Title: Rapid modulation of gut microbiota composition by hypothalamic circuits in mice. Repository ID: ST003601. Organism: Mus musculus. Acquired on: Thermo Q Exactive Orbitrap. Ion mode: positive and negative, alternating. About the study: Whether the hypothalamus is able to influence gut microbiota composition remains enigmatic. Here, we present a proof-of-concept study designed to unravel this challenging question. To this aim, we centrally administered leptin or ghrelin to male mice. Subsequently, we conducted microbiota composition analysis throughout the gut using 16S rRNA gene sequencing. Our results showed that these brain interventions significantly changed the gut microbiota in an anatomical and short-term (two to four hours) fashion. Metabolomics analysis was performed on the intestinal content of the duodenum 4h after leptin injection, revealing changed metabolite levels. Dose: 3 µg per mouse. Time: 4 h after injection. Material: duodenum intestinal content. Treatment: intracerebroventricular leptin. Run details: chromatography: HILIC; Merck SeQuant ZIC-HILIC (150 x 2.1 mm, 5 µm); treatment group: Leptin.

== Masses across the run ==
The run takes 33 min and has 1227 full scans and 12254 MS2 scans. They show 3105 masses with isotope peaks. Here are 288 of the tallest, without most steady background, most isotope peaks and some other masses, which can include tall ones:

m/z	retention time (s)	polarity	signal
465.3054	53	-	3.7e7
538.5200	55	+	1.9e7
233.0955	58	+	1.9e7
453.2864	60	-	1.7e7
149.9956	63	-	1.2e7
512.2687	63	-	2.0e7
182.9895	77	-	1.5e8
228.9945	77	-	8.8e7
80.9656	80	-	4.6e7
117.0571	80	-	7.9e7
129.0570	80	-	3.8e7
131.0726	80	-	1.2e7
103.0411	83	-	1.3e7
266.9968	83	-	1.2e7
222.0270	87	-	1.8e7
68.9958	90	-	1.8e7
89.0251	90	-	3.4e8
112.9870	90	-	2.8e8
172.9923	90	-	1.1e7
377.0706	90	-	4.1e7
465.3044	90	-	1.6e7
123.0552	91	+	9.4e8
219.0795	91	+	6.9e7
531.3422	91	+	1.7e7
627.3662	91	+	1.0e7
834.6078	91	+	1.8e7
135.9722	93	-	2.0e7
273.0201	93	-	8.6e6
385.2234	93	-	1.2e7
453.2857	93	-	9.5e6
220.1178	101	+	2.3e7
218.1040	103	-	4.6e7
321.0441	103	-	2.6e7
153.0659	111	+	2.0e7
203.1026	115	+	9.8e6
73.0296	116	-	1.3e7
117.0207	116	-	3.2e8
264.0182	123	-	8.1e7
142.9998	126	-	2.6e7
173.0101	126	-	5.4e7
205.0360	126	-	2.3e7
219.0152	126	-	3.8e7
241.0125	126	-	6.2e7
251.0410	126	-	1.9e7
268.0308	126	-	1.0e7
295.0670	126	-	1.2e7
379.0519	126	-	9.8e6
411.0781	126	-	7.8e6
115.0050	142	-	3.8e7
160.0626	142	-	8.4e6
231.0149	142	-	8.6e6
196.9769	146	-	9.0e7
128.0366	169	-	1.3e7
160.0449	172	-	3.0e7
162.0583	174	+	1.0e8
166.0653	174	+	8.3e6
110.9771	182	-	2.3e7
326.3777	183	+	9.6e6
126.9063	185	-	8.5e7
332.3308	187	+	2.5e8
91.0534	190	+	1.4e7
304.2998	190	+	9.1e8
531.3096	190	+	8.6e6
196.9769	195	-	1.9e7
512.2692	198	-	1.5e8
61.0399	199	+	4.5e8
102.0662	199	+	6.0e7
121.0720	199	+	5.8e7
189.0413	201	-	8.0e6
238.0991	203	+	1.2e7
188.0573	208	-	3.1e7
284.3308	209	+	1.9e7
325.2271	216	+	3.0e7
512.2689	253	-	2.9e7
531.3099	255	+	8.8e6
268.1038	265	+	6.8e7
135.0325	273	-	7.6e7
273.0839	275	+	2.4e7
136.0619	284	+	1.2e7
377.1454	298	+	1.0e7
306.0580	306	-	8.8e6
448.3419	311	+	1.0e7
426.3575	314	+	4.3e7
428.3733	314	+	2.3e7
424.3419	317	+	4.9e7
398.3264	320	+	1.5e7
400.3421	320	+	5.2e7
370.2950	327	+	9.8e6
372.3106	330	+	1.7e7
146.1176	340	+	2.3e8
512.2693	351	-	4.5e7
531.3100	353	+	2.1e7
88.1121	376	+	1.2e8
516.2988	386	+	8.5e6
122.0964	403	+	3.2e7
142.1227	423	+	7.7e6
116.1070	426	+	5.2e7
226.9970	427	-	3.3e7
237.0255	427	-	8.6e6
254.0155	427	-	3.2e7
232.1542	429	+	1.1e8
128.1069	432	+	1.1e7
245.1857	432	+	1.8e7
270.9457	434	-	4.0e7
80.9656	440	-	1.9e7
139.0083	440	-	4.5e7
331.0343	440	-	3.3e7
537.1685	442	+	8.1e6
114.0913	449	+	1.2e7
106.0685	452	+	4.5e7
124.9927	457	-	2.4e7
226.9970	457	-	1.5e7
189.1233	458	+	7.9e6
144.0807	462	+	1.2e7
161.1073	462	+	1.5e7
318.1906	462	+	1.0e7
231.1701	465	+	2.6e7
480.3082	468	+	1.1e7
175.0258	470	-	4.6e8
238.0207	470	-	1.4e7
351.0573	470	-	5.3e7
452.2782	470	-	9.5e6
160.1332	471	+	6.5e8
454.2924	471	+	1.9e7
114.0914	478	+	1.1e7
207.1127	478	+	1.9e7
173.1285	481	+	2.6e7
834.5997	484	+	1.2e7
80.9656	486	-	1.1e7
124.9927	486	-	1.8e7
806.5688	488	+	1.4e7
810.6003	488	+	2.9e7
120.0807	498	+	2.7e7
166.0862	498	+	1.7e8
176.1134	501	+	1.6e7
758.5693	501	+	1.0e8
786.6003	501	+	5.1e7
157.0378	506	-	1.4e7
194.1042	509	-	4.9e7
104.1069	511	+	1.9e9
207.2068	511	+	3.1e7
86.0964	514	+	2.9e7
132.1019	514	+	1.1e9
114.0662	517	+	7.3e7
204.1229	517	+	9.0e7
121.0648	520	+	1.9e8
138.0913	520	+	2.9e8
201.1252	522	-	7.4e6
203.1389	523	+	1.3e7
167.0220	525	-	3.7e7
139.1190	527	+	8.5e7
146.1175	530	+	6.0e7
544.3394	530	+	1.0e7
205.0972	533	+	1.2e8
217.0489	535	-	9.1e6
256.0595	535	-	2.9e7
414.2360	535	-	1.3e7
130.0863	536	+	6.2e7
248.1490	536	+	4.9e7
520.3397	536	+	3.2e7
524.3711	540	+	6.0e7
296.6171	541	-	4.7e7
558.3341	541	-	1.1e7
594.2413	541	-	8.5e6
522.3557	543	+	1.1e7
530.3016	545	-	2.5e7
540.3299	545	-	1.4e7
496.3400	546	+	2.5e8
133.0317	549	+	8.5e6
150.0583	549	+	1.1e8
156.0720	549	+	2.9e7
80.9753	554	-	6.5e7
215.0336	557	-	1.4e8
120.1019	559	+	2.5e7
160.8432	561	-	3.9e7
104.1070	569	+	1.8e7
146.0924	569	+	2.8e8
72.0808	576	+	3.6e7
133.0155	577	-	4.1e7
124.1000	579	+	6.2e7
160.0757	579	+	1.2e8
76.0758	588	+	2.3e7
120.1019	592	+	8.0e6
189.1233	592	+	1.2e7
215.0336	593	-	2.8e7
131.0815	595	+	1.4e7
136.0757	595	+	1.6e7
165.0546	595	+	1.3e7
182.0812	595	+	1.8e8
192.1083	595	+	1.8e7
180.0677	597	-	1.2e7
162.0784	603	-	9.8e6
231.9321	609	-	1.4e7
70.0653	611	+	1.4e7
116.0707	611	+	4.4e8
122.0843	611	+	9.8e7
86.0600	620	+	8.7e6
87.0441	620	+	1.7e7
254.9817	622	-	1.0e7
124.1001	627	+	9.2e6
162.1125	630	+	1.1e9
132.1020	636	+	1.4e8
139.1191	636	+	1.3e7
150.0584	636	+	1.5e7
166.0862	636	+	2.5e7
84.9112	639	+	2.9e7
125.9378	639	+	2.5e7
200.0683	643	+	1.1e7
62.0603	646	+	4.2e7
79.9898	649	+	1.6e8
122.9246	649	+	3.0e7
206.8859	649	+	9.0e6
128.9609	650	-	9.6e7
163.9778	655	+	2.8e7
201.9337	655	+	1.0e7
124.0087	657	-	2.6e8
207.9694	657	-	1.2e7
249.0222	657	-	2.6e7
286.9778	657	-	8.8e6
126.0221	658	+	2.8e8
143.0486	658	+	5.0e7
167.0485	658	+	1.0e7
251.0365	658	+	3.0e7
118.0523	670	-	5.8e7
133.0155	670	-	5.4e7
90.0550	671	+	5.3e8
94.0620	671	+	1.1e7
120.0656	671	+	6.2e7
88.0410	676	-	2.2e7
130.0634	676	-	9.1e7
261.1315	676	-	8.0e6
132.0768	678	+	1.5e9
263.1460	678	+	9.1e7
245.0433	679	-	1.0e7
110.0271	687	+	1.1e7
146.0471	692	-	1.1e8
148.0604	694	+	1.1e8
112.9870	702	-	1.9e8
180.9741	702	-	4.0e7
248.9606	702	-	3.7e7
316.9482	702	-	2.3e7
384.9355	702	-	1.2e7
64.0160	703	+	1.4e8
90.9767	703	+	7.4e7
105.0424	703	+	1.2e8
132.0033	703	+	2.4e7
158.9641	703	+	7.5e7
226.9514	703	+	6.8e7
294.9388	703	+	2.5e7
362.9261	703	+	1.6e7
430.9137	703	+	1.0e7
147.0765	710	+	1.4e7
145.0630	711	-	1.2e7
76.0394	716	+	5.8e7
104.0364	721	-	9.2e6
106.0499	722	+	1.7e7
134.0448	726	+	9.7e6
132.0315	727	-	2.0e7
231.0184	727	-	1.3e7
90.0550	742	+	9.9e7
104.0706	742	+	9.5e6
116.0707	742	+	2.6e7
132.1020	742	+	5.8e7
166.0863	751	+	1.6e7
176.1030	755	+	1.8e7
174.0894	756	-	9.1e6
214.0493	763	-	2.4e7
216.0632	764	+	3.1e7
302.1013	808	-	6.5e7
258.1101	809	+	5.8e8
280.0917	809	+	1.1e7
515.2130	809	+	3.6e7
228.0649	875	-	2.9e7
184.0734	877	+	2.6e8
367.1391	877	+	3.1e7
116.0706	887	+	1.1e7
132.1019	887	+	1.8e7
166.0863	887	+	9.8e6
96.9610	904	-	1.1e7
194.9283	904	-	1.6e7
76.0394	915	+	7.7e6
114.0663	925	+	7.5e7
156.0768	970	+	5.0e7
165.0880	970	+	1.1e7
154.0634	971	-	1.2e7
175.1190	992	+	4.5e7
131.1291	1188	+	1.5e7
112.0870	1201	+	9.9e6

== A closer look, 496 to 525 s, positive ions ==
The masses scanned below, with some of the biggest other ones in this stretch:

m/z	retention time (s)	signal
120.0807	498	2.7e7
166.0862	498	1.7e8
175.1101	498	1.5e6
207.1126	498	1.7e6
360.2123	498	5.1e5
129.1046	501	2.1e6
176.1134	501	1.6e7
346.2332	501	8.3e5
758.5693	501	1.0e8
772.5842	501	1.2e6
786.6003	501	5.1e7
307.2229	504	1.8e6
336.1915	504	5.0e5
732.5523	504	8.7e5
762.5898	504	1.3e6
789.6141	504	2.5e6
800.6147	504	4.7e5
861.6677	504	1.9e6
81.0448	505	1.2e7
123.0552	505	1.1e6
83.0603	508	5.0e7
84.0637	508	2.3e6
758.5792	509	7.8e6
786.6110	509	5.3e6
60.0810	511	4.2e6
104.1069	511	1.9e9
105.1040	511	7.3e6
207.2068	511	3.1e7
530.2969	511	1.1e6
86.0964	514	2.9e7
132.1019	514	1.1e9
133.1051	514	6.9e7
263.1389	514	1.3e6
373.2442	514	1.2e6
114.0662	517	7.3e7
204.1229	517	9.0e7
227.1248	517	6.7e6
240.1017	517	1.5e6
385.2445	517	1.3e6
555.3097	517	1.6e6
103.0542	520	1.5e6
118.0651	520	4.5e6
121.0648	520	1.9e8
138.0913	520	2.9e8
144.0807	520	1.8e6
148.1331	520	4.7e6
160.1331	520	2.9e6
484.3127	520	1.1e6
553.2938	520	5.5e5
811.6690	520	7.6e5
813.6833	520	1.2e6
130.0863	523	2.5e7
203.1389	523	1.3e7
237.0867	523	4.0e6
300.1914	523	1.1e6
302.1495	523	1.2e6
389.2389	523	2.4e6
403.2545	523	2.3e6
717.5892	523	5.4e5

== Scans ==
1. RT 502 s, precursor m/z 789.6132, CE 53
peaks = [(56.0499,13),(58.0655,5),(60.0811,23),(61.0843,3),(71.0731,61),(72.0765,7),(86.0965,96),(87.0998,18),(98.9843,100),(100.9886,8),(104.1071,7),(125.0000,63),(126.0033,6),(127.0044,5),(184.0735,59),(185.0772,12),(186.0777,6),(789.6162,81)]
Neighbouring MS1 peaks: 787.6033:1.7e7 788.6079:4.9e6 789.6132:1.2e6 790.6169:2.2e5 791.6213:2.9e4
Low-mass fragments fit 104.1071 C5H14NO+, 86.0965 C5H12N+, 60.0811 C3H10N+, 56.0499 C3H6N+.

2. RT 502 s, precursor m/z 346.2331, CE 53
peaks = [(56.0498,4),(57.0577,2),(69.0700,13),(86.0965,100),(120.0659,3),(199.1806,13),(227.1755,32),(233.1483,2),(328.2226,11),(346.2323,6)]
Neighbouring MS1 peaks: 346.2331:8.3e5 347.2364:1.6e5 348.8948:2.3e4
C16H32N3O5+; most likely C16H31N3O5 as [M+H]+. No structure assigned. Likely class: Polypeptides. This scan alone may not settle the call.
Assigned peaks: 69.0700 C5H9+; 86.0965 C5H12N+; 199.1806 C11H23N2O+; 227.1755 C12H23N2O2+; 328.2226 C16H30N3O4+; 346.2323 C16H32N3O5+ precursor

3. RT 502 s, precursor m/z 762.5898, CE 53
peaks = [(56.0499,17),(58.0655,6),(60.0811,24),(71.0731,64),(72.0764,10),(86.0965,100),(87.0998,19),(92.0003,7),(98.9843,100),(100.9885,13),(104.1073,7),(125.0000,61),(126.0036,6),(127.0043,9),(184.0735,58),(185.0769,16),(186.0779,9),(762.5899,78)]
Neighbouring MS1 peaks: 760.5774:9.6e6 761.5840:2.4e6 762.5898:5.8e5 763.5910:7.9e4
Low-mass fragments fit 104.1073 C5H14NO+, 86.0965 C5H12N+, 60.0811 C3H10N+, 58.0655 C3H8N+, 56.0499 C3H6N+.

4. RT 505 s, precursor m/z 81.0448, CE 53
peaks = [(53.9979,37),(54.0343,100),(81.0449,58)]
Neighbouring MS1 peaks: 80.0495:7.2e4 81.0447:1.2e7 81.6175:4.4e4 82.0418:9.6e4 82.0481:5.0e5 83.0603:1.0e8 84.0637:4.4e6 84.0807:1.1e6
C4H5N2+; most likely C4H4N2 as [M+H]+. No structure assigned.
Assigned peaks: 54.0343 C3H4N+; 81.0449 C4H5N2+ precursor
Candidates for C4H4N2 [M+H]+, with the chance of each: Pyrimidine, c1cncnc1 (29%); Pyridazine, c1ccnnc1 (7%); Pyrazine, c1cnccn1 (7%); not listed (57%)

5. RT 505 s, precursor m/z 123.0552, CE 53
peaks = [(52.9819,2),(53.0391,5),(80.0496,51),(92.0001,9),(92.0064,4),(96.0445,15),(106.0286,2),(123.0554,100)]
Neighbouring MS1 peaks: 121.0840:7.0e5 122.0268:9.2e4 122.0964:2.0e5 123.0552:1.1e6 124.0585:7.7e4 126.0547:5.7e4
[M+H]+ of C6H6N2O, probably Nicotinamide, NC(=O)c1cccnc1. Likely class: Pyridines and derivatives.
Assigned peaks: 53.0391 C4H5+; 80.0496 C5H6N+; 96.0445 C5H6NO+; 106.0286 C6H4NO+; 123.0554 C6H7N2O+ precursor
Candidates for C6H6N2O [M+H]+, with the chance of each: Nicotinamide, NC(=O)c1cccnc1 (88%); Isonicotinamide, NC(=O)c1ccncc1 (4%); not listed (8%)

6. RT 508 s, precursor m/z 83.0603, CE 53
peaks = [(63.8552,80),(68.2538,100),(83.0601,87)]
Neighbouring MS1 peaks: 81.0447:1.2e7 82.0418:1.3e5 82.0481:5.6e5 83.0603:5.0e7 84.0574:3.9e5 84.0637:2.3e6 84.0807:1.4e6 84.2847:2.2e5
The ion is C4H7N2+. This scan alone may not settle the call. Much of the strong signal is not assigned to this ion.

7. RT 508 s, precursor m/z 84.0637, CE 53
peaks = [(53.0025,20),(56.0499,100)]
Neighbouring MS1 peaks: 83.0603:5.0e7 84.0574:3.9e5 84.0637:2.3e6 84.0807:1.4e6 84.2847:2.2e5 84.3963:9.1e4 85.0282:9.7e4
C4H7N2+; most likely C4H6N2 as [M+H]+. No structure assigned. What was isolated is the M+1 isotope of that ion.

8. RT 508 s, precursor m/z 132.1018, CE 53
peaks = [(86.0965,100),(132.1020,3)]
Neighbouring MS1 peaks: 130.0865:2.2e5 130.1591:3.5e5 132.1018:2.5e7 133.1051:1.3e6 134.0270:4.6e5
C6H14NO2+; most likely C6H13NO2 as [M+H]+. No structure assigned. Likely class: Carboxylic acids and derivatives. This scan alone may not settle the call.
Assigned peaks: 86.0965 C5H12N+; 132.1020 C6H14NO2+ precursor
Candidates for C6H13NO2 [M+H]+, with the chance of each: Leucine, CC(C)CC(N)C(=O)O (25%); Isoleucine, CCC(C)C(N)C(=O)O (5%); not listed (70%)

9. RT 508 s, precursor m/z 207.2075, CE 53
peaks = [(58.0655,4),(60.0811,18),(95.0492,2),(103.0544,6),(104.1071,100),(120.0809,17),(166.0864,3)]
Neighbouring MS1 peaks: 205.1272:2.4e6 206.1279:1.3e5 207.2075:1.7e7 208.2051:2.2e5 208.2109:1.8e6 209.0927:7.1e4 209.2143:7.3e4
Possibly a dimer of the ion at 104.1071. Low-mass fragments fit 104.1071 C5H14NO+, 60.0811 C3H10N+.

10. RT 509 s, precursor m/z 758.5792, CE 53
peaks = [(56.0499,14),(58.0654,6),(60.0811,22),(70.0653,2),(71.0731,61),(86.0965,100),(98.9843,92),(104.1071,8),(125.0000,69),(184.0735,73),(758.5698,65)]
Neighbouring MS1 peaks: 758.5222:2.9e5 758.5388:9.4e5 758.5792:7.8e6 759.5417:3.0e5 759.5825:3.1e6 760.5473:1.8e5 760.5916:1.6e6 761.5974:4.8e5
Low-mass fragments fit 104.1071 C5H14NO+, 86.0965 C5H12N+, 60.0811 C3H10N+, 58.0654 C3H8N+, 56.0499 C3H6N+.

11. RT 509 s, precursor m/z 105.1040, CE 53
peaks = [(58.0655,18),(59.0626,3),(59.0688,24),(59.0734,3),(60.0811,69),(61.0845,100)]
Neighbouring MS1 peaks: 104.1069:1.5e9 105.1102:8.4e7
Low-mass fragments fit 60.0811 C3H10N+, 58.0655 C3H8N+. The spectrum may be mixed.

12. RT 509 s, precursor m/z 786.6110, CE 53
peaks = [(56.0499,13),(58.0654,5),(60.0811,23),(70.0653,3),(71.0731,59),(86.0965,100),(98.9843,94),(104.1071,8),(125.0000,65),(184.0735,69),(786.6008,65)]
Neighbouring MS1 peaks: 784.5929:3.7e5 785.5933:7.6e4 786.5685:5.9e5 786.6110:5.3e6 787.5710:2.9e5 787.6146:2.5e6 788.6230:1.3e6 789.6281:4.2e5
Low-mass fragments fit 104.1071 C5H14NO+, 86.0965 C5H12N+, 60.0811 C3H10N+, 58.0654 C3H8N+, 56.0499 C3H6N+.

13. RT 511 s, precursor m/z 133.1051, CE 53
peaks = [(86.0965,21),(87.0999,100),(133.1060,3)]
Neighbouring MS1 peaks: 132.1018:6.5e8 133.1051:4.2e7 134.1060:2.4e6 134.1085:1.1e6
The ion is C6H14NO2+. What was isolated is the M+1 isotope of that ion.

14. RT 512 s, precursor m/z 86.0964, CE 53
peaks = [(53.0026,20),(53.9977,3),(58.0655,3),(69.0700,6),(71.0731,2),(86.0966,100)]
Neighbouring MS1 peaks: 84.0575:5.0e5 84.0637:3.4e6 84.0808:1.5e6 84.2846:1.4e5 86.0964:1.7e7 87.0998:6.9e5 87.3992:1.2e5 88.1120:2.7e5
Appears at about the same time as scan 8, which has this ion among its fragments, so it may be a piece broken off in the ion source. Without that clue: The ion is C5H12N+.

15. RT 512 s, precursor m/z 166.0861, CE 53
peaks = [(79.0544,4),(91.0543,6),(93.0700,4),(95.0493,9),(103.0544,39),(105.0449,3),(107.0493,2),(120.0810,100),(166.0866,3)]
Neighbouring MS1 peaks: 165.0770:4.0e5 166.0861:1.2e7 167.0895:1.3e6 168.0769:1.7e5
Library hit: Phenylalanine; C9H11NO2; [M+H]+; NC(Cc1ccccc1)C(=O)O. Belongs to Organic acids and derivatives > Carboxylic acids and derivatives.
Assigned peaks: 79.0544 C6H7+ from *c1ccccc1; 91.0543 C7H7+ benzyl/tropylium; 93.0700 C7H9+ from *Cc1ccccc1; 95.0493 C6H7O+; 103.0544 C8H7+; 107.0493 C7H7O+; 120.0810 C8H10N+ phenylalanine immonium; 166.0866 C9H12NO2+ precursor

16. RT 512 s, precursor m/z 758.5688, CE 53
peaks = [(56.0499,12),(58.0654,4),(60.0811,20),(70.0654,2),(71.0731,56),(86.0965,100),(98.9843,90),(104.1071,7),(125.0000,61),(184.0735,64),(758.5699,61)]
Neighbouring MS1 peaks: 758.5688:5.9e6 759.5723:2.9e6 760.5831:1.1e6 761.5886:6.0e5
[M+H]+ of PC 34:2, C42H80NO8P (rule-based lipid annotation). Only the total of carbons and double bonds is known.
Assigned peaks: 56.0499 C3H6N+; 58.0654 C3H8N+; 60.0811 C3H10N+; 86.0965 C5H12N+; 98.9843 H4O4P+; 104.1071 C5H14NO+; 125.0000 C2H6O4P+; 184.0735 C5H15NO4P+; 758.5699 C42H81NO8P+ precursor

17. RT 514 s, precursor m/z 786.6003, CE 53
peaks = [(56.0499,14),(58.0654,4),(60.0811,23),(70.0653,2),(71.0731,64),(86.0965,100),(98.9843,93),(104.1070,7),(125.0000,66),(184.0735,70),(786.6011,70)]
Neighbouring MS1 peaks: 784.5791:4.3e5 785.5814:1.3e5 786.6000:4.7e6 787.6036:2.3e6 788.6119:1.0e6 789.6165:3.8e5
[M+H]+ of PC 36:2, C44H84NO8P (rule-based lipid annotation).
Assigned peaks: 56.0499 C3H6N+; 58.0654 C3H8N+; 60.0811 C3H10N+; 86.0965 C5H12N+; 98.9843 H4O4P+; 104.1070 C5H14NO+; 125.0000 C2H6O4P+; 184.0735 C5H15NO4P+; 786.6011 C44H85NO8P+ precursor

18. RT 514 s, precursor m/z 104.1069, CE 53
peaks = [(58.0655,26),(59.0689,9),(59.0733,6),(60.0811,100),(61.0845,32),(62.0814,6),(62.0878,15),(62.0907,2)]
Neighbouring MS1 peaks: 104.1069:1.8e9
[M]+ of C5H14NO: Choline, C[N+](C)(C)CCO. Likely class: Organonitrogen compounds.
Assigned peaks: 58.0655 C3H8N+ dimethyliminium; 60.0811 C3H10N+ protonated trimethylamine
Candidates for C5H14NO [M]+, with the chance of each: Choline, C[N+](C)(C)CCO (94%); not listed (6%)

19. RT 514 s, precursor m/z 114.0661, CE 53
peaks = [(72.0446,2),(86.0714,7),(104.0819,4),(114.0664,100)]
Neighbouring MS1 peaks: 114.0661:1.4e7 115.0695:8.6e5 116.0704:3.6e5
The ion is C4H8N3O+. Possibly formed in the source.
Assigned peaks: 72.0446 C3H6NO+; 86.0714 C3H8N3+; 114.0664 C4H8N3O+ precursor

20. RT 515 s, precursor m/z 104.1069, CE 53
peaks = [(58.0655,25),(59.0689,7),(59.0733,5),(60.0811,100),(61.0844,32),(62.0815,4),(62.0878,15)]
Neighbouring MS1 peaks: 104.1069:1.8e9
[M]+ of C5H14NO: Choline, C[N+](C)(C)CCO. Likely class: Organonitrogen compounds.
Assigned peaks: 58.0655 C3H8N+ dimethyliminium; 60.0811 C3H10N+ protonated trimethylamine
Candidates for C5H14NO [M]+, with the chance of each: Choline, C[N+](C)(C)CCO (94%); not listed (6%)

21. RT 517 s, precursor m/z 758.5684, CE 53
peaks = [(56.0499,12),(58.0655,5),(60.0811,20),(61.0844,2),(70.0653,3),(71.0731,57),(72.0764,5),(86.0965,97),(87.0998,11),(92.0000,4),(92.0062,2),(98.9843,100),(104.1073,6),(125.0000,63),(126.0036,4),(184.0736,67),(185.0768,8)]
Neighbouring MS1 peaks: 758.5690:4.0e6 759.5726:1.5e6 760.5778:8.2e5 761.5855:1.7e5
PC 34:2, C42H80NO8P, [M+H]+; phosphatidylcholine by its class-specific fragments.
Assigned peaks: 56.0499 C3H6N+; 58.0655 C3H8N+; 60.0811 C3H10N+; 86.0965 C5H12N+; 98.9843 H4O4P+; 104.1073 C5H14NO+; 125.0000 C2H6O4P+; 184.0736 C5H15NO4P+

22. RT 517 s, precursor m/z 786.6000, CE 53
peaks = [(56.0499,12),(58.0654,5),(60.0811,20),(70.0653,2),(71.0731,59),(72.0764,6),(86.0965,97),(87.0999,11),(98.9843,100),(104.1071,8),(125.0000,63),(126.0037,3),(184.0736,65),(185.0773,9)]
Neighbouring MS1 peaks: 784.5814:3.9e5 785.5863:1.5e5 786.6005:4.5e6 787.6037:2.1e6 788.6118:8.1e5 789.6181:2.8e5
Lipid: PC 36:2 (C44H84NO8P, [M+H]+).
Assigned peaks: 56.0499 C3H6N+; 58.0654 C3H8N+; 60.0811 C3H10N+; 86.0965 C5H12N+; 98.9843 H4O4P+; 104.1071 C5H14NO+; 125.0000 C2H6O4P+; 184.0736 C5H15NO4P+

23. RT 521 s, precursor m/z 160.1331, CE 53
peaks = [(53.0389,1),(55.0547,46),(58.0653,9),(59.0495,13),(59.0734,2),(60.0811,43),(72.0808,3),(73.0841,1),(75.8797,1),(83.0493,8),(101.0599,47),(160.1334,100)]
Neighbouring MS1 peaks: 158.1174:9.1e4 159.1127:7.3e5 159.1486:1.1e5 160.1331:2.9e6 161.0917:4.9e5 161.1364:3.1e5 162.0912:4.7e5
The ion is C8H18NO2+.
Assigned peaks: 55.0547 C4H7+; 58.0653 C3H8N+; 59.0495 C3H7O+; 60.0811 C3H10N+; 72.0808 C4H10N+; 83.0493 C5H7O+; 101.0599 C5H9O2+; 160.1334 C8H18NO2+ precursor

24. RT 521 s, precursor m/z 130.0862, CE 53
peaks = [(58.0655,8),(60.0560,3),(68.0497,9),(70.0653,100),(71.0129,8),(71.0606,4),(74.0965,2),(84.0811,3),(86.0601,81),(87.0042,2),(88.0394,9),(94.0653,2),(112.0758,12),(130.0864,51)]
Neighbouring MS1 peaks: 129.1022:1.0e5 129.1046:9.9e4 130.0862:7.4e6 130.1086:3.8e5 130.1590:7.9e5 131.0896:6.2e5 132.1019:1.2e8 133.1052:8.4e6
C6H12NO2+; most likely C6H11NO2 as [M+H]+. No structure assigned.
Assigned peaks: 58.0655 C3H8N+; 68.0497 C4H6N+; 70.0653 C4H8N+; 71.0129 C3H3O2+; 86.0601 C4H8NO+; 88.0394 C3H6NO2+; 112.0758 C6H10NO+; 130.0864 C6H12NO2+ precursor

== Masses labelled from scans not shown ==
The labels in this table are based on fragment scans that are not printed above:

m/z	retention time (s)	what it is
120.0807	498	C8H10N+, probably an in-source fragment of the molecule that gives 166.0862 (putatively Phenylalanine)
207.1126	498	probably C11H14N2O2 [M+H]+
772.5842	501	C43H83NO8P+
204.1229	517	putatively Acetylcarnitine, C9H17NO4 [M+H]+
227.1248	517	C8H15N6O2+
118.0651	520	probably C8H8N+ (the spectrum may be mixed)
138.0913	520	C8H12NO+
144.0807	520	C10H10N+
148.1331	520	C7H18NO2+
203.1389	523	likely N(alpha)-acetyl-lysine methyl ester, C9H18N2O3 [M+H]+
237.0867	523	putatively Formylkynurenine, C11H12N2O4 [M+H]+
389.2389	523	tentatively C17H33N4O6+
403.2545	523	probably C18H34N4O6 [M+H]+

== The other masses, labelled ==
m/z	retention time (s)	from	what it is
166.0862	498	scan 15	putatively Phenylalanine, C9H11NO2 [M+H]+
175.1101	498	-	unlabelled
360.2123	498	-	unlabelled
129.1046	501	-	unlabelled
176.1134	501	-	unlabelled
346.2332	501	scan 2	probably C16H31N3O5 [M+H]+
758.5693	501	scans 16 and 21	PC 34:2, C42H80NO8P [M+H]+
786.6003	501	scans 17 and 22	PC 36:2, C44H84NO8P [M+H]+
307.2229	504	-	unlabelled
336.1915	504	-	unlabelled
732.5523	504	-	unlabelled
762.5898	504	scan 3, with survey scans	probably an isotope peak of 758.5693
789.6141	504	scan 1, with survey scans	probably an isotope peak of 786.6003
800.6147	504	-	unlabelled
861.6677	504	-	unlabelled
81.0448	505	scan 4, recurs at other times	probably C4H4N2 [M+H]+ (perhaps background, or a peak's tail)
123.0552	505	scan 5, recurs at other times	likely Nicotinamide, C6H6N2O [M+H]+ (perhaps background, or a peak's tail)
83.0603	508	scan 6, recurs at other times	probably C4H7N2+ (the spectrum may be mixed) (perhaps background, or a peak's tail)
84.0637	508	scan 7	perhaps an isotope peak of C4H7N2+
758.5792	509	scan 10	unlabelled
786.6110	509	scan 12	unlabelled
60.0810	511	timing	probably an in-source fragment of the molecule that gives 104.1069 (Choline)
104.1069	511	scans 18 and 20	Choline, C5H14NO [M]+
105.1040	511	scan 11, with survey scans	probably an isotope peak of 104.1069
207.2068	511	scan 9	unlabelled
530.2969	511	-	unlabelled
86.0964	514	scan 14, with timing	C5H12N+, probably an in-source fragment of the molecule that gives 132.1019 (C6H13NO2)
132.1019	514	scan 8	probably C6H13NO2 [M+H]+
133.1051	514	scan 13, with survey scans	probably an isotope peak of 132.1019
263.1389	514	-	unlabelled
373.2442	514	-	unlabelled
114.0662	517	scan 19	C4H8N3O+
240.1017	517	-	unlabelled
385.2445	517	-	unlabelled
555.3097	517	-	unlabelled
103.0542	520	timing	probably [M+H-H2O]+ of the molecule that gives 138.0913 (C8H8O)
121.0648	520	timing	probably [M+H]+ of the molecule that gives 138.0913 (C8H8O)
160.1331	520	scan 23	C8H18NO2+
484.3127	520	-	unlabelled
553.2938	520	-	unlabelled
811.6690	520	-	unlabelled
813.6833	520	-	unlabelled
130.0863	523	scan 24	probably C6H11NO2 [M+H]+
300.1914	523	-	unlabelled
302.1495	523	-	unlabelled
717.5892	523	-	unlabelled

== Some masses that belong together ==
- At 498 s, 2 masses probably come from one molecule, putatively Phenylalanine (C9H11NO2): 166.0862 [M+H]+ and 120.0807 fragment.
- At 511 s, 2 masses probably come from one molecule, Choline (C5H14NO): 104.1069 [M]+ and 60.0810 fragment.
- At 514 s, 2 masses probably come from one molecule, C6H13NO2: 132.1019 [M+H]+ and 86.0964 fragment.
- At 520 s, 3 masses probably come from one molecule, C8H8O: 138.0913 [M+NH4]+, 121.0648 [M+H]+ and 103.0542 [M+H-H2O]+.